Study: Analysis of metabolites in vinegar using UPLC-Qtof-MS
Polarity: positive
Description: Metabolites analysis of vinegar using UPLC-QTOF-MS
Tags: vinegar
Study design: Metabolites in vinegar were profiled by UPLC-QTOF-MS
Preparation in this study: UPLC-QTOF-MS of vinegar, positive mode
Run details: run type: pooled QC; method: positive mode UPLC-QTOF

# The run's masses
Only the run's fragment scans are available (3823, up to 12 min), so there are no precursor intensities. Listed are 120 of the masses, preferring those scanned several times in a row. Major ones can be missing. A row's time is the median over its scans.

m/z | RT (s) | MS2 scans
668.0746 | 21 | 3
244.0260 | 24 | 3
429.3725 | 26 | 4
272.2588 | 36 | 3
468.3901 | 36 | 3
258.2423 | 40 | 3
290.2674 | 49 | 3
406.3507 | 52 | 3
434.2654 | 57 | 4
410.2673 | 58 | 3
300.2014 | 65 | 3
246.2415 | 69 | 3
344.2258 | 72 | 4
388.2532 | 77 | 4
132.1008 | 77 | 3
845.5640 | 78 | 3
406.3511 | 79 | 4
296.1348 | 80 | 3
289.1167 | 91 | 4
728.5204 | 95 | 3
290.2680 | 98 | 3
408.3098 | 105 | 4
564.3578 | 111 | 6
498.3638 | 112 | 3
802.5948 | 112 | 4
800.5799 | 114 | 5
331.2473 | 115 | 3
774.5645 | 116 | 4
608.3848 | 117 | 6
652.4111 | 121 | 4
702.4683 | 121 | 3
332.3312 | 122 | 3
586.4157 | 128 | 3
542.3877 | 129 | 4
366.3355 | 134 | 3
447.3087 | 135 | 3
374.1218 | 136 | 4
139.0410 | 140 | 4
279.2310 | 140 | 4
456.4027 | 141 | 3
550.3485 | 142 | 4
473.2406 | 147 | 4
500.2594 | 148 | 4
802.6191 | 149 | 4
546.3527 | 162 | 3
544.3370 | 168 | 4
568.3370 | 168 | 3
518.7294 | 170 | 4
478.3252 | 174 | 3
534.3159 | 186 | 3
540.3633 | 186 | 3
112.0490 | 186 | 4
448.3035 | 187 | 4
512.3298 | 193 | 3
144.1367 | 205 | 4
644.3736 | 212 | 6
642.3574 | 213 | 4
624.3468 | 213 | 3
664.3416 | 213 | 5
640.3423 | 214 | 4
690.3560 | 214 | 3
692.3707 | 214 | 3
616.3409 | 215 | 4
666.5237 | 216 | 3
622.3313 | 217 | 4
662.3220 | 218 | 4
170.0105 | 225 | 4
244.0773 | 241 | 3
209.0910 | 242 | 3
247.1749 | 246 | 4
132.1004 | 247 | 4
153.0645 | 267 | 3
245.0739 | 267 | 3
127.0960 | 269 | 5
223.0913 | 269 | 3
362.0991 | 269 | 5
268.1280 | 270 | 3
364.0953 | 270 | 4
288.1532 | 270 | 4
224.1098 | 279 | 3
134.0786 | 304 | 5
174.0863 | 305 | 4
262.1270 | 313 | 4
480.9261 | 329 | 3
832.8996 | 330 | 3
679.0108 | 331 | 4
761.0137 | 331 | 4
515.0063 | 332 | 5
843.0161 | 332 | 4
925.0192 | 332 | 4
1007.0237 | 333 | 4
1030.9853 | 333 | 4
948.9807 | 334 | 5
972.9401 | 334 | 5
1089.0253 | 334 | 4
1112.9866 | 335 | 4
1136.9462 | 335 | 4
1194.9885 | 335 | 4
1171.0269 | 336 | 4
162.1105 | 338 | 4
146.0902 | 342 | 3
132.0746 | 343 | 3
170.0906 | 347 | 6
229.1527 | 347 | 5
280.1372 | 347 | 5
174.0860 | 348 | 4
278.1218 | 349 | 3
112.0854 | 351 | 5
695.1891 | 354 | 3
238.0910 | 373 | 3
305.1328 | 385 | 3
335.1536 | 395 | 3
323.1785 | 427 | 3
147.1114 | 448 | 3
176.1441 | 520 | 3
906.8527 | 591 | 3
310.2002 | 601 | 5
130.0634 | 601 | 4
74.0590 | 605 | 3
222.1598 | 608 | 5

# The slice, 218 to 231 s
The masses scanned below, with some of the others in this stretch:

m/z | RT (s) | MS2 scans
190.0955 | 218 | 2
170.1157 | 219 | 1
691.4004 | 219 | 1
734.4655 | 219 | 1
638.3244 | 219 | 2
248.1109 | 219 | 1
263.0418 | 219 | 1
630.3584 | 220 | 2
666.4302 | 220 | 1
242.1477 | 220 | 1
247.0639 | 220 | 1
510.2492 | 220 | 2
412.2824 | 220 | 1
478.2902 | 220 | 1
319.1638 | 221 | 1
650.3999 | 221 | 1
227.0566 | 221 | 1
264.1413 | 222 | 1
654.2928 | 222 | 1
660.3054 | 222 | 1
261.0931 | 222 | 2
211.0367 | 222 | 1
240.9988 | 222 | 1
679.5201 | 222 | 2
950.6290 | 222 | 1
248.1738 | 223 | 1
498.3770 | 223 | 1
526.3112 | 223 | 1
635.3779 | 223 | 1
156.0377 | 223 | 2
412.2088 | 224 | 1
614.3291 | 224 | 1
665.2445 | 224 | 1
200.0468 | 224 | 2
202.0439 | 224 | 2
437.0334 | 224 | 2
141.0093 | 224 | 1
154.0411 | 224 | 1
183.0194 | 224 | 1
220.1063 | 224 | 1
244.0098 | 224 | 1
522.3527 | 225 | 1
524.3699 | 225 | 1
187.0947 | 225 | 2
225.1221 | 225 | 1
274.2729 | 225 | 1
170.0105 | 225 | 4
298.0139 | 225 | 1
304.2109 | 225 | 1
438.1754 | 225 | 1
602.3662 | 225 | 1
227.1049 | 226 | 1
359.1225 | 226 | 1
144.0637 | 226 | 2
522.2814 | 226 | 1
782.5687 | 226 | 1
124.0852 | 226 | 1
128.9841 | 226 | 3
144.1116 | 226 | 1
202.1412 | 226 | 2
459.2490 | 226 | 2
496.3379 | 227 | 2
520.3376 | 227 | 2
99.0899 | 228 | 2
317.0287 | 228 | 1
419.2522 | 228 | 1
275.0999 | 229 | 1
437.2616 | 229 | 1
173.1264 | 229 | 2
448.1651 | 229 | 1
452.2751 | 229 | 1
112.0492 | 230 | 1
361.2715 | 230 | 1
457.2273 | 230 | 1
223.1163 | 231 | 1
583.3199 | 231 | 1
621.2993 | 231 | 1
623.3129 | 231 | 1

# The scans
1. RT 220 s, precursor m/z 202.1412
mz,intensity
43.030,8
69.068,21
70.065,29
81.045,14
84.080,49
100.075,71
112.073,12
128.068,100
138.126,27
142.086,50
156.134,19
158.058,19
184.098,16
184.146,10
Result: Ion C10H20NO3+, likely [M+H]+ of C10H19NO3; structure open. Likely class: Carboxylic acids and derivatives.
Structure candidates for C10H19NO3 [M+H]+, most likely first: 0.14 1-(2-hydroxy-3-methylbutyl)pyrrolidine-2-carboxylic acid, CC(C)C(O)CN1CCCC1C(=O)O | 0.05 1-(3-hydroxy-3-methylbutyl)pyrrolidine-2-carboxylic acid, CC(C)(O)CCN1CCCC1C(=O)O | 0.81 none of these
Annotated peaks: 69.068: C5H9+ | 70.065: C4H8N+ | 84.080: C5H10N+ | 100.075: C5H10NO+ | 138.126: C9H16N+ loss of CH2O2 + H2O | 142.086: C7H12NO2+ loss of C3H8O

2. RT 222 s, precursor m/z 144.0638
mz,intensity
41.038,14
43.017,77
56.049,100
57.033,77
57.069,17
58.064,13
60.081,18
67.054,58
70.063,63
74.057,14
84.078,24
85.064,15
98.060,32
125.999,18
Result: Ion formula probably C6H10NO3+.
Annotated peaks: 41.038: C3H5+ | 43.017: C2H3O+ | 56.049: C3H6N+ loss of C3H4O3 | 57.033: C3H5O+ loss of C3H5NO2 | 57.069: C4H9+ loss of C2HNO3 | 58.064: C3H8N+ loss of C3H2O3 | 60.081: C3H10N+ loss of C3O3 | 67.054: C5H7+ loss of CH3NO3 | 70.063: C4H8N+ loss of C2H2O3 | 85.064: C5H9O+ loss of CHNO2 | 98.060: C5H8NO+ loss of CH2O2

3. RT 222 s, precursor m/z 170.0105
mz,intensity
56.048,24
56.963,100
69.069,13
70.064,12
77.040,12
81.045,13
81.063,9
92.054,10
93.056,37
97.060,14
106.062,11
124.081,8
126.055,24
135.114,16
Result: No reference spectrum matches. Formula: undetermined. Low-mass fragments fit 81.045 C4H5N2+.

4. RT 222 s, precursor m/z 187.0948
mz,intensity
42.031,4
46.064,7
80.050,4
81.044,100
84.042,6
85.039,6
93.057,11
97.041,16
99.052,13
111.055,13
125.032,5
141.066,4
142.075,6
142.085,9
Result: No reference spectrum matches. Formula: undetermined. Low-mass fragments fit 46.064 C2H8N+.

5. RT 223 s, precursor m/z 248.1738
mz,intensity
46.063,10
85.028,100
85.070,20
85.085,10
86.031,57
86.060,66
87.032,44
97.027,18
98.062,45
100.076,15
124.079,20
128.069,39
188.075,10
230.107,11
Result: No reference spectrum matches. Formula: undetermined. Low-mass fragments fit 86.060 C4H8NO+, 46.063 C2H8N+.

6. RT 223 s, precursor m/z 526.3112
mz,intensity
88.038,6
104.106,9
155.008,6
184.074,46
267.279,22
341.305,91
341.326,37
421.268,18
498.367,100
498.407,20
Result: Ion formula C24H49NO9P+; adduct and structure open.
Annotated peaks: 88.038: C3H6NO2+ | 104.106: C5H14NO+ | 155.008: C3H8O5P+ | 341.305: C21H41O3+ | 421.268: C21H42O6P+

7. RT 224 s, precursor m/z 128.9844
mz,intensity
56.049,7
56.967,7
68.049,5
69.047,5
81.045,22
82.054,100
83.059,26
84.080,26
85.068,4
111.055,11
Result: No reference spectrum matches. Formula: undetermined.

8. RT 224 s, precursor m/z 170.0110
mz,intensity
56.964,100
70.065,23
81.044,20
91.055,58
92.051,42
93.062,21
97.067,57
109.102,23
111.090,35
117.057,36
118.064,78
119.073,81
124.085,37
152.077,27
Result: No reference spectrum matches. Formula: undetermined.

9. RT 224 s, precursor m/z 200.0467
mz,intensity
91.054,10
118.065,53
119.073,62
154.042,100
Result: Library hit: Fenclonine; C9H10ClNO2; [M+H]+; NC(Cc1ccc(Cl)cc1)C(=O)O. Compound class: Organic acids and derivatives / Carboxylic acids and derivatives.
Annotated peaks: 91.054: C7H7+ benzyl/tropylium | 118.065: C8H8N+ loss of CH3ClO2 | 154.042: C8H9ClN+ loss of CH2O2

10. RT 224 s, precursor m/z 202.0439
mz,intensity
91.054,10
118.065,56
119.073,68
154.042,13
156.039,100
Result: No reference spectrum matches. Formula: undetermined. Neutral losses: CH2O2 to 156.039, CH4S to 154.042.

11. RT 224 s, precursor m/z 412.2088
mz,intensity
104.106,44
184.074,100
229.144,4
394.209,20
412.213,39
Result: Ion C17H35NO8P+, likely [M+H]+ of C17H34NO8P; structure open.
Annotated peaks: 104.106: C5H14NO+

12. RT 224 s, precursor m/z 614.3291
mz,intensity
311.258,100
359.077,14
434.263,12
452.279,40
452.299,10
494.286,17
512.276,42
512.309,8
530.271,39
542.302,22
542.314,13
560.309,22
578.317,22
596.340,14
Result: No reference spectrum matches. Formula: undetermined. Neutral losses: C6H10O5 to 452.279, C6H12O6 to 434.263.

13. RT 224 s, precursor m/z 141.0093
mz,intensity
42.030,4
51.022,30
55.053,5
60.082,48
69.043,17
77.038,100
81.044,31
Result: Ion formula probably C7H6ClO+.
Structure candidates for C7H5ClO [M+H]+, most likely first: 0.46 Benzoyl chloride, O=C(Cl)c1ccccc1 | 0.54 none of these
Annotated peaks: 51.022: C4H3+ loss of C3H3ClO | 77.038: C6H5+ loss of CHClO

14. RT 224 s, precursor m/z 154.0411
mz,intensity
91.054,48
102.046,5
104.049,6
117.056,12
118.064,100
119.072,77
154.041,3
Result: Ion formula C8H9ClN+; adduct and structure open. Possibly formed in the source.
Annotated peaks: 91.054: C7H7+ loss of CH2ClN | 104.049: C7H6N+ loss of CH3Cl | 118.064: C8H8N+ loss of HCl | 154.041: C8H9ClN+ precursor

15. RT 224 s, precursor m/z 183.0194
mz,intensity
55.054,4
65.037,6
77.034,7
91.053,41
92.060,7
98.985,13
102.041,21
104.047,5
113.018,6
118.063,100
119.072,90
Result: Ion formula C9H8ClO2+; adduct and structure open. Another ion of the same compound would help confirm this. Some main peaks are unassigned, so the spectrum may be mixed.

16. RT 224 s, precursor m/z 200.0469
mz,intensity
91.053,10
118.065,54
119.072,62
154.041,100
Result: Neutral formula C9H10ClNO2 ([M+H]+); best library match Fenclonine, SMILES NC(Cc1ccc(Cl)cc1)C(=O)O. (Organic acids and derivatives > Carboxylic acids and derivatives).
Annotated peaks: 91.053: C7H7+ benzyl/tropylium | 118.065: C8H8N+ loss of CH3ClO2 | 154.041: C8H9ClN+ loss of CH2O2

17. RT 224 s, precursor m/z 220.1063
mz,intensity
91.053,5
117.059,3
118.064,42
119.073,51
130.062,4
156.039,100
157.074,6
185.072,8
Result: Ion formula probably C11H14N3O2+. This spectrum alone may not be enough to confirm it. Some main peaks are unassigned, so the spectrum may be mixed.

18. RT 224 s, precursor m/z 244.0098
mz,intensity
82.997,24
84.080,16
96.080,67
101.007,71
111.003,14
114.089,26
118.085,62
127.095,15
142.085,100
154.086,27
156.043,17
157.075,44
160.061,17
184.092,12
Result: Comes out with scan 9, and together they fit one molecule, C9H10ClNO2, as [M+H]+ there and [M+2Na-H]+ here. Without that clue: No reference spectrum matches. Formula: undetermined.

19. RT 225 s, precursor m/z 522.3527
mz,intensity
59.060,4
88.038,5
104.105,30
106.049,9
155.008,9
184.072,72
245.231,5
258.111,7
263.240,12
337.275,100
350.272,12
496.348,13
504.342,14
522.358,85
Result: lysophosphatidylcholine; LPC 18:1; C26H52NO7P; [M+H]+. Double-bond position and branching are not determined.
Annotated peaks: 88.038: C3H6NO2+ | 104.105: C5H14NO+ | 106.049: C3H8NO3+ | 155.008: C3H8O5P+ | 184.072: C5H15NO4P+ | 504.342: C26H51NO6P+ loss of H2O | 522.358: C26H53NO7P+ precursor

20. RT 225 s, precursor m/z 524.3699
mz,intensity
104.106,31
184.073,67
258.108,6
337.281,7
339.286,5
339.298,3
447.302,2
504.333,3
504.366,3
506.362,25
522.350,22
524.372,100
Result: Level 3: LPC 18:0 | C26H54NO7P | [M+H]+. The spectrum gives chain length, not branching or attachment site.
Annotated peaks: 104.106: C5H14NO+ | 337.281: C18H42O3P+ | 339.286: C21H39O3+ | 506.362: C26H53NO6P+ loss of H2O | 524.372: C26H55NO7P+ precursor

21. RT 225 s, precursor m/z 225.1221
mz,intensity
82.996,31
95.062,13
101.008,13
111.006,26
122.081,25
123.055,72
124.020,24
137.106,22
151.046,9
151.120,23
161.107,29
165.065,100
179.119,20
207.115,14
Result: Ion C11H17N2O3+, likely [M+H]+ of C11H16N2O3; structure open.
Structure candidates for C11H16N2O3 [M+H]+, most likely first: 0.29 Nifenalol, CC(C)NCC(O)c1ccc([N+](=O)[O-])cc1 | 0.71 none of these
Annotated peaks: 95.062: C5H7N2+ | 111.006: C5H3O3+ | 122.081: C4H12NO3+ | 123.055: C6H7N2O+ | 137.106: C8H13N2+ loss of C3H4O3 | 151.120: C9H15N2+ loss of C2H2O3 | 161.107: C10H13N2+ loss of CH2O2 + H2O | 165.065: C8H9N2O2+ loss of C3H8O

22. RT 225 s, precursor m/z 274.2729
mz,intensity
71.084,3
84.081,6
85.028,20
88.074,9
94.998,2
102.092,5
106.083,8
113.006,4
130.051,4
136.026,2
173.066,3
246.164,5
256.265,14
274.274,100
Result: Ion formula C16H36NO2+; adduct and structure open.

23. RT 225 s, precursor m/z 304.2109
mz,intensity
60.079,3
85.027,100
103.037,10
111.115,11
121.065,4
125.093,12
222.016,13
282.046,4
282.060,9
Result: CAR 8:0;O, C15H29NO5, [M+H]+; acylcarnitine by its class-specific fragments.
Annotated peaks: 85.027: C4H5O2+ | 103.037: C4H7O3+ | 111.115: C8H15+

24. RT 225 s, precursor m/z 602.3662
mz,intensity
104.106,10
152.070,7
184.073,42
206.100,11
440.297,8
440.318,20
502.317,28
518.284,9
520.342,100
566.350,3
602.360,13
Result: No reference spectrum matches. Formula candidates: C34H52NO8+ 0.20. Neutral losses: C6H10O5 to 440.318. Low-mass fragments fit 104.106 C5H14NO+.

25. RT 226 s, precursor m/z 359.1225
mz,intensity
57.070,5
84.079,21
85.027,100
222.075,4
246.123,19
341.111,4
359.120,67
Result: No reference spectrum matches. Formula candidates: C18H19N2O6+ 0.49. Low-mass fragments fit 84.079 C5H10N+. Commonly read as 84.079 (lysine or pipecolate immonium), though other structures fit.

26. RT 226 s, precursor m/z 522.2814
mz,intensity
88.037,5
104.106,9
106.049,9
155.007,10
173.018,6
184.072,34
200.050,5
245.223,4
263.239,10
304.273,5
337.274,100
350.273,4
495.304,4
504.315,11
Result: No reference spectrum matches. Formula: undetermined. Low-mass fragments fit 106.049 C3H8NO3+, 104.106 C5H14NO+.

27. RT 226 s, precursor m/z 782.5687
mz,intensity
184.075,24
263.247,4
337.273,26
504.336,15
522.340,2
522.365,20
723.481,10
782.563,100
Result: Probably PC 36:4, C44H80NO8P, as [M+H]+.
Annotated peaks: 184.075: C12H10NO+ | 337.273: C21H37O3+ | 522.365: C30H53NO4P+ | 782.563: C44H81NO8P+ precursor

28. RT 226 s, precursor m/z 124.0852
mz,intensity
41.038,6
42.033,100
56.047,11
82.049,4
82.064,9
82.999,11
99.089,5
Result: Ion C6H10N3+, likely [M+H]+ of C6H9N3; structure open.
Structure candidates for C6H9N3 [M+H]+, most likely first: 0.35 3,3'-Iminobispropanenitrile, N#CCCNCCC#N | 0.24 2,4,6-trimethyl-1,3,5-triazine, Cc1nc(C)nc(C)n1 | 0.41 none of these
Annotated peaks: 41.038: C3H5+ loss of C3H5N3 | 42.033: C2H4N+ loss of C4H6N2 | 56.047: C3H6N+ loss of C3H4N2 | 82.064: C5H8N+ loss of CH2N2

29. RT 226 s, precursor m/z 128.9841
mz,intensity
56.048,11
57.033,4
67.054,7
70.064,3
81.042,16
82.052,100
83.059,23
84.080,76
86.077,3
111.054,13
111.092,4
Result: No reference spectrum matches. Formula: undetermined.

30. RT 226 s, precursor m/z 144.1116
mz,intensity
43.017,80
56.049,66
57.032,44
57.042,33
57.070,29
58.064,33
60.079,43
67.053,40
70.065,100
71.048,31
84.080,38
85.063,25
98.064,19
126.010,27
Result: Ion formula probably C6H14N3O+.
Annotated peaks: 43.017: C2H3O+ | 56.049: C3H6N+ loss of C3H8N2O | 57.032: C3H5O+ loss of C3H9N3 | 57.070: C4H9+ loss of C2H5N3O | 58.064: C3H8N+ loss of C3H6N2O | 60.079: C3H10N+ loss of C3H4N2O | 67.053: C5H7+ loss of CH7N3O | 70.065: C4H8N+ loss of C2H6N2O | 71.048: C4H7O+ loss of C2H7N3 | 84.080: C5H10N+ loss of CH4N2O | 85.063: C5H9O+ loss of CH5N3

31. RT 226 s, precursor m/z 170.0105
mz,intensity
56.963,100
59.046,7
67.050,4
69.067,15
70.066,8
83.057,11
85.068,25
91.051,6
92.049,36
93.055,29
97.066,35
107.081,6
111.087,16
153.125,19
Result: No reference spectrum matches. Formula: undetermined.

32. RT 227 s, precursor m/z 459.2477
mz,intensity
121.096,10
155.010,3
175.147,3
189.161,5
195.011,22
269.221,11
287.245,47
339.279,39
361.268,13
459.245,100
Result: Probably LPA 18:1, C21H41O7P, as [M+Na]+. Another ion of the same compound would help confirm this.
Annotated peaks: 175.147: C13H19+ | 361.268: C21H38NaO3+ loss of H3PO4 | 459.245: C21H41NaO7P+ precursor

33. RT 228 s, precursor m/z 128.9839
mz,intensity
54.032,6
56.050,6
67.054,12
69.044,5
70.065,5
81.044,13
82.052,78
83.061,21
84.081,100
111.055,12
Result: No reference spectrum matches. Formula: undetermined.

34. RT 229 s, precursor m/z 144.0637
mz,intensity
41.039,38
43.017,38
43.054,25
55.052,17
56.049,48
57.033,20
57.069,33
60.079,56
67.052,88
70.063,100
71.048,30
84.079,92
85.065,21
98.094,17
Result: Ion formula probably C6H10NO3+.
Annotated peaks: 41.039: C3H5+ | 43.017: C2H3O+ | 43.054: C3H7+ | 55.052: C4H7+ loss of C2H3NO3 | 56.049: C3H6N+ loss of C3H4O3 | 57.033: C3H5O+ loss of C3H5NO2 | 57.069: C4H9+ loss of C2HNO3 | 60.079: C3H10N+ loss of C3O3 | 67.052: C5H7+ loss of CH3NO3 | 70.063: C4H8N+ loss of C2H2O3 | 71.048: C4H7O+ loss of C2H3NO2 | 85.065: C5H9O+ loss of CHNO2

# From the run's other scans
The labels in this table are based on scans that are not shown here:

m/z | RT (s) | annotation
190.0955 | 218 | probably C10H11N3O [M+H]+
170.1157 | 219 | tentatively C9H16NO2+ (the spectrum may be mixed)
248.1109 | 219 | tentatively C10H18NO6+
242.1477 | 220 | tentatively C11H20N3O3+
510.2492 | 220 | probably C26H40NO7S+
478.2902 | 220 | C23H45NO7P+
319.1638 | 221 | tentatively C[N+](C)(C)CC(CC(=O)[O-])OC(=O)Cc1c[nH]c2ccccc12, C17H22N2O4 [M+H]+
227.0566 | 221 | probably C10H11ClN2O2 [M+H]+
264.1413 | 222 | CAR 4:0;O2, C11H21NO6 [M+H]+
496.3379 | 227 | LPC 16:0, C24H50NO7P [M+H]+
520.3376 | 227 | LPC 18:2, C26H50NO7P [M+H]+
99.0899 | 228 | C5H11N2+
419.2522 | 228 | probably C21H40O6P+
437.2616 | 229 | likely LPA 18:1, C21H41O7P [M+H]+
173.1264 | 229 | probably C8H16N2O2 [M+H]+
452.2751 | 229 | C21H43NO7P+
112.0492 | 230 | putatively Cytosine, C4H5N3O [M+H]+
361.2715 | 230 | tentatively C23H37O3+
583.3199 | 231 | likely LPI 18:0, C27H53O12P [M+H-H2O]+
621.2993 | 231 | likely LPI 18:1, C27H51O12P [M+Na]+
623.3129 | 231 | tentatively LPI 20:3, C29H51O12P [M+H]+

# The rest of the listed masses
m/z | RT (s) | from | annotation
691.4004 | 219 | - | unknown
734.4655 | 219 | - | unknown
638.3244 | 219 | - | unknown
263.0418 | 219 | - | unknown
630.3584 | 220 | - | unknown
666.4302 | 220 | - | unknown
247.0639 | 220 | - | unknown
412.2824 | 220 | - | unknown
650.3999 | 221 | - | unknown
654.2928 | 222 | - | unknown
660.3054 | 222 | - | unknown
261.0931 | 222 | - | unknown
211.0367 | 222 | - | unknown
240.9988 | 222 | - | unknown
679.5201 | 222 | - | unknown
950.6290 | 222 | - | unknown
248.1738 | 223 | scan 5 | unknown
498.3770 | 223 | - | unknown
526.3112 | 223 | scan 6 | C24H49NO9P+
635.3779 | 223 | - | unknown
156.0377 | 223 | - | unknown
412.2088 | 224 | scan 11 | probably C17H34NO8P [M+H]+
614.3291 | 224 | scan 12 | unknown
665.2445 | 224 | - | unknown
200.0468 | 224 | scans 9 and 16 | putatively Fenclonine, C9H10ClNO2 [M+H]+, often an added standard
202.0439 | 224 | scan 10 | unknown
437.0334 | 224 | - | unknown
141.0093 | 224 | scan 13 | tentatively C7H6ClO+
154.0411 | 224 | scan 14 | C8H9ClN+
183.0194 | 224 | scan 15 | probably C9H8ClO2+ (the spectrum may be mixed)
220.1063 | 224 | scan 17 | tentatively C11H14N3O2+ (the spectrum may be mixed)
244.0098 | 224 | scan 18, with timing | probably [M+2Na-H]+ of the molecule that gives 200.0468 (putatively Fenclonine), often an added standard
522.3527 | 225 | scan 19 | LPC 18:1, C26H52NO7P [M+H]+
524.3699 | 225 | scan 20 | LPC 18:0, C26H54NO7P [M+H]+
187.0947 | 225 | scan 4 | unknown
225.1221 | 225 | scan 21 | probably C11H16N2O3 [M+H]+
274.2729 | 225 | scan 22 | probably C16H36NO2+
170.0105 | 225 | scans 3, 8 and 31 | unknown
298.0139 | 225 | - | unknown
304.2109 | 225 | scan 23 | CAR 8:0;O, C15H29NO5 [M+H]+
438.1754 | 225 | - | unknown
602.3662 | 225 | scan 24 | unknown
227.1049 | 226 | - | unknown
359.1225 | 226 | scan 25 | unknown
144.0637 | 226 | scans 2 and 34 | tentatively C6H10NO3+
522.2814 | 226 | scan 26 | unknown
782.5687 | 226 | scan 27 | likely PC 36:4, C44H80NO8P [M+H]+
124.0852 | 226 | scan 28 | probably C6H9N3 [M+H]+
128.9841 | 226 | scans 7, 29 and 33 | unknown
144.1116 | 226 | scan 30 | tentatively C6H14N3O+
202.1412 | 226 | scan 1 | probably C10H19NO3 [M+H]+
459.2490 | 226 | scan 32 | likely LPA 18:1, C21H41O7P [M+Na]+
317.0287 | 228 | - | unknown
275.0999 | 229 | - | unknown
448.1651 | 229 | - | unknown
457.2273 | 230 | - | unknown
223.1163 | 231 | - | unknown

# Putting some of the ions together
- At 224 s, 2 masses probably come from one molecule, putatively Fenclonine (C9H10ClNO2), often an added standard: 200.0468 [M+H]+ and 244.0098 [M+2Na-H]+.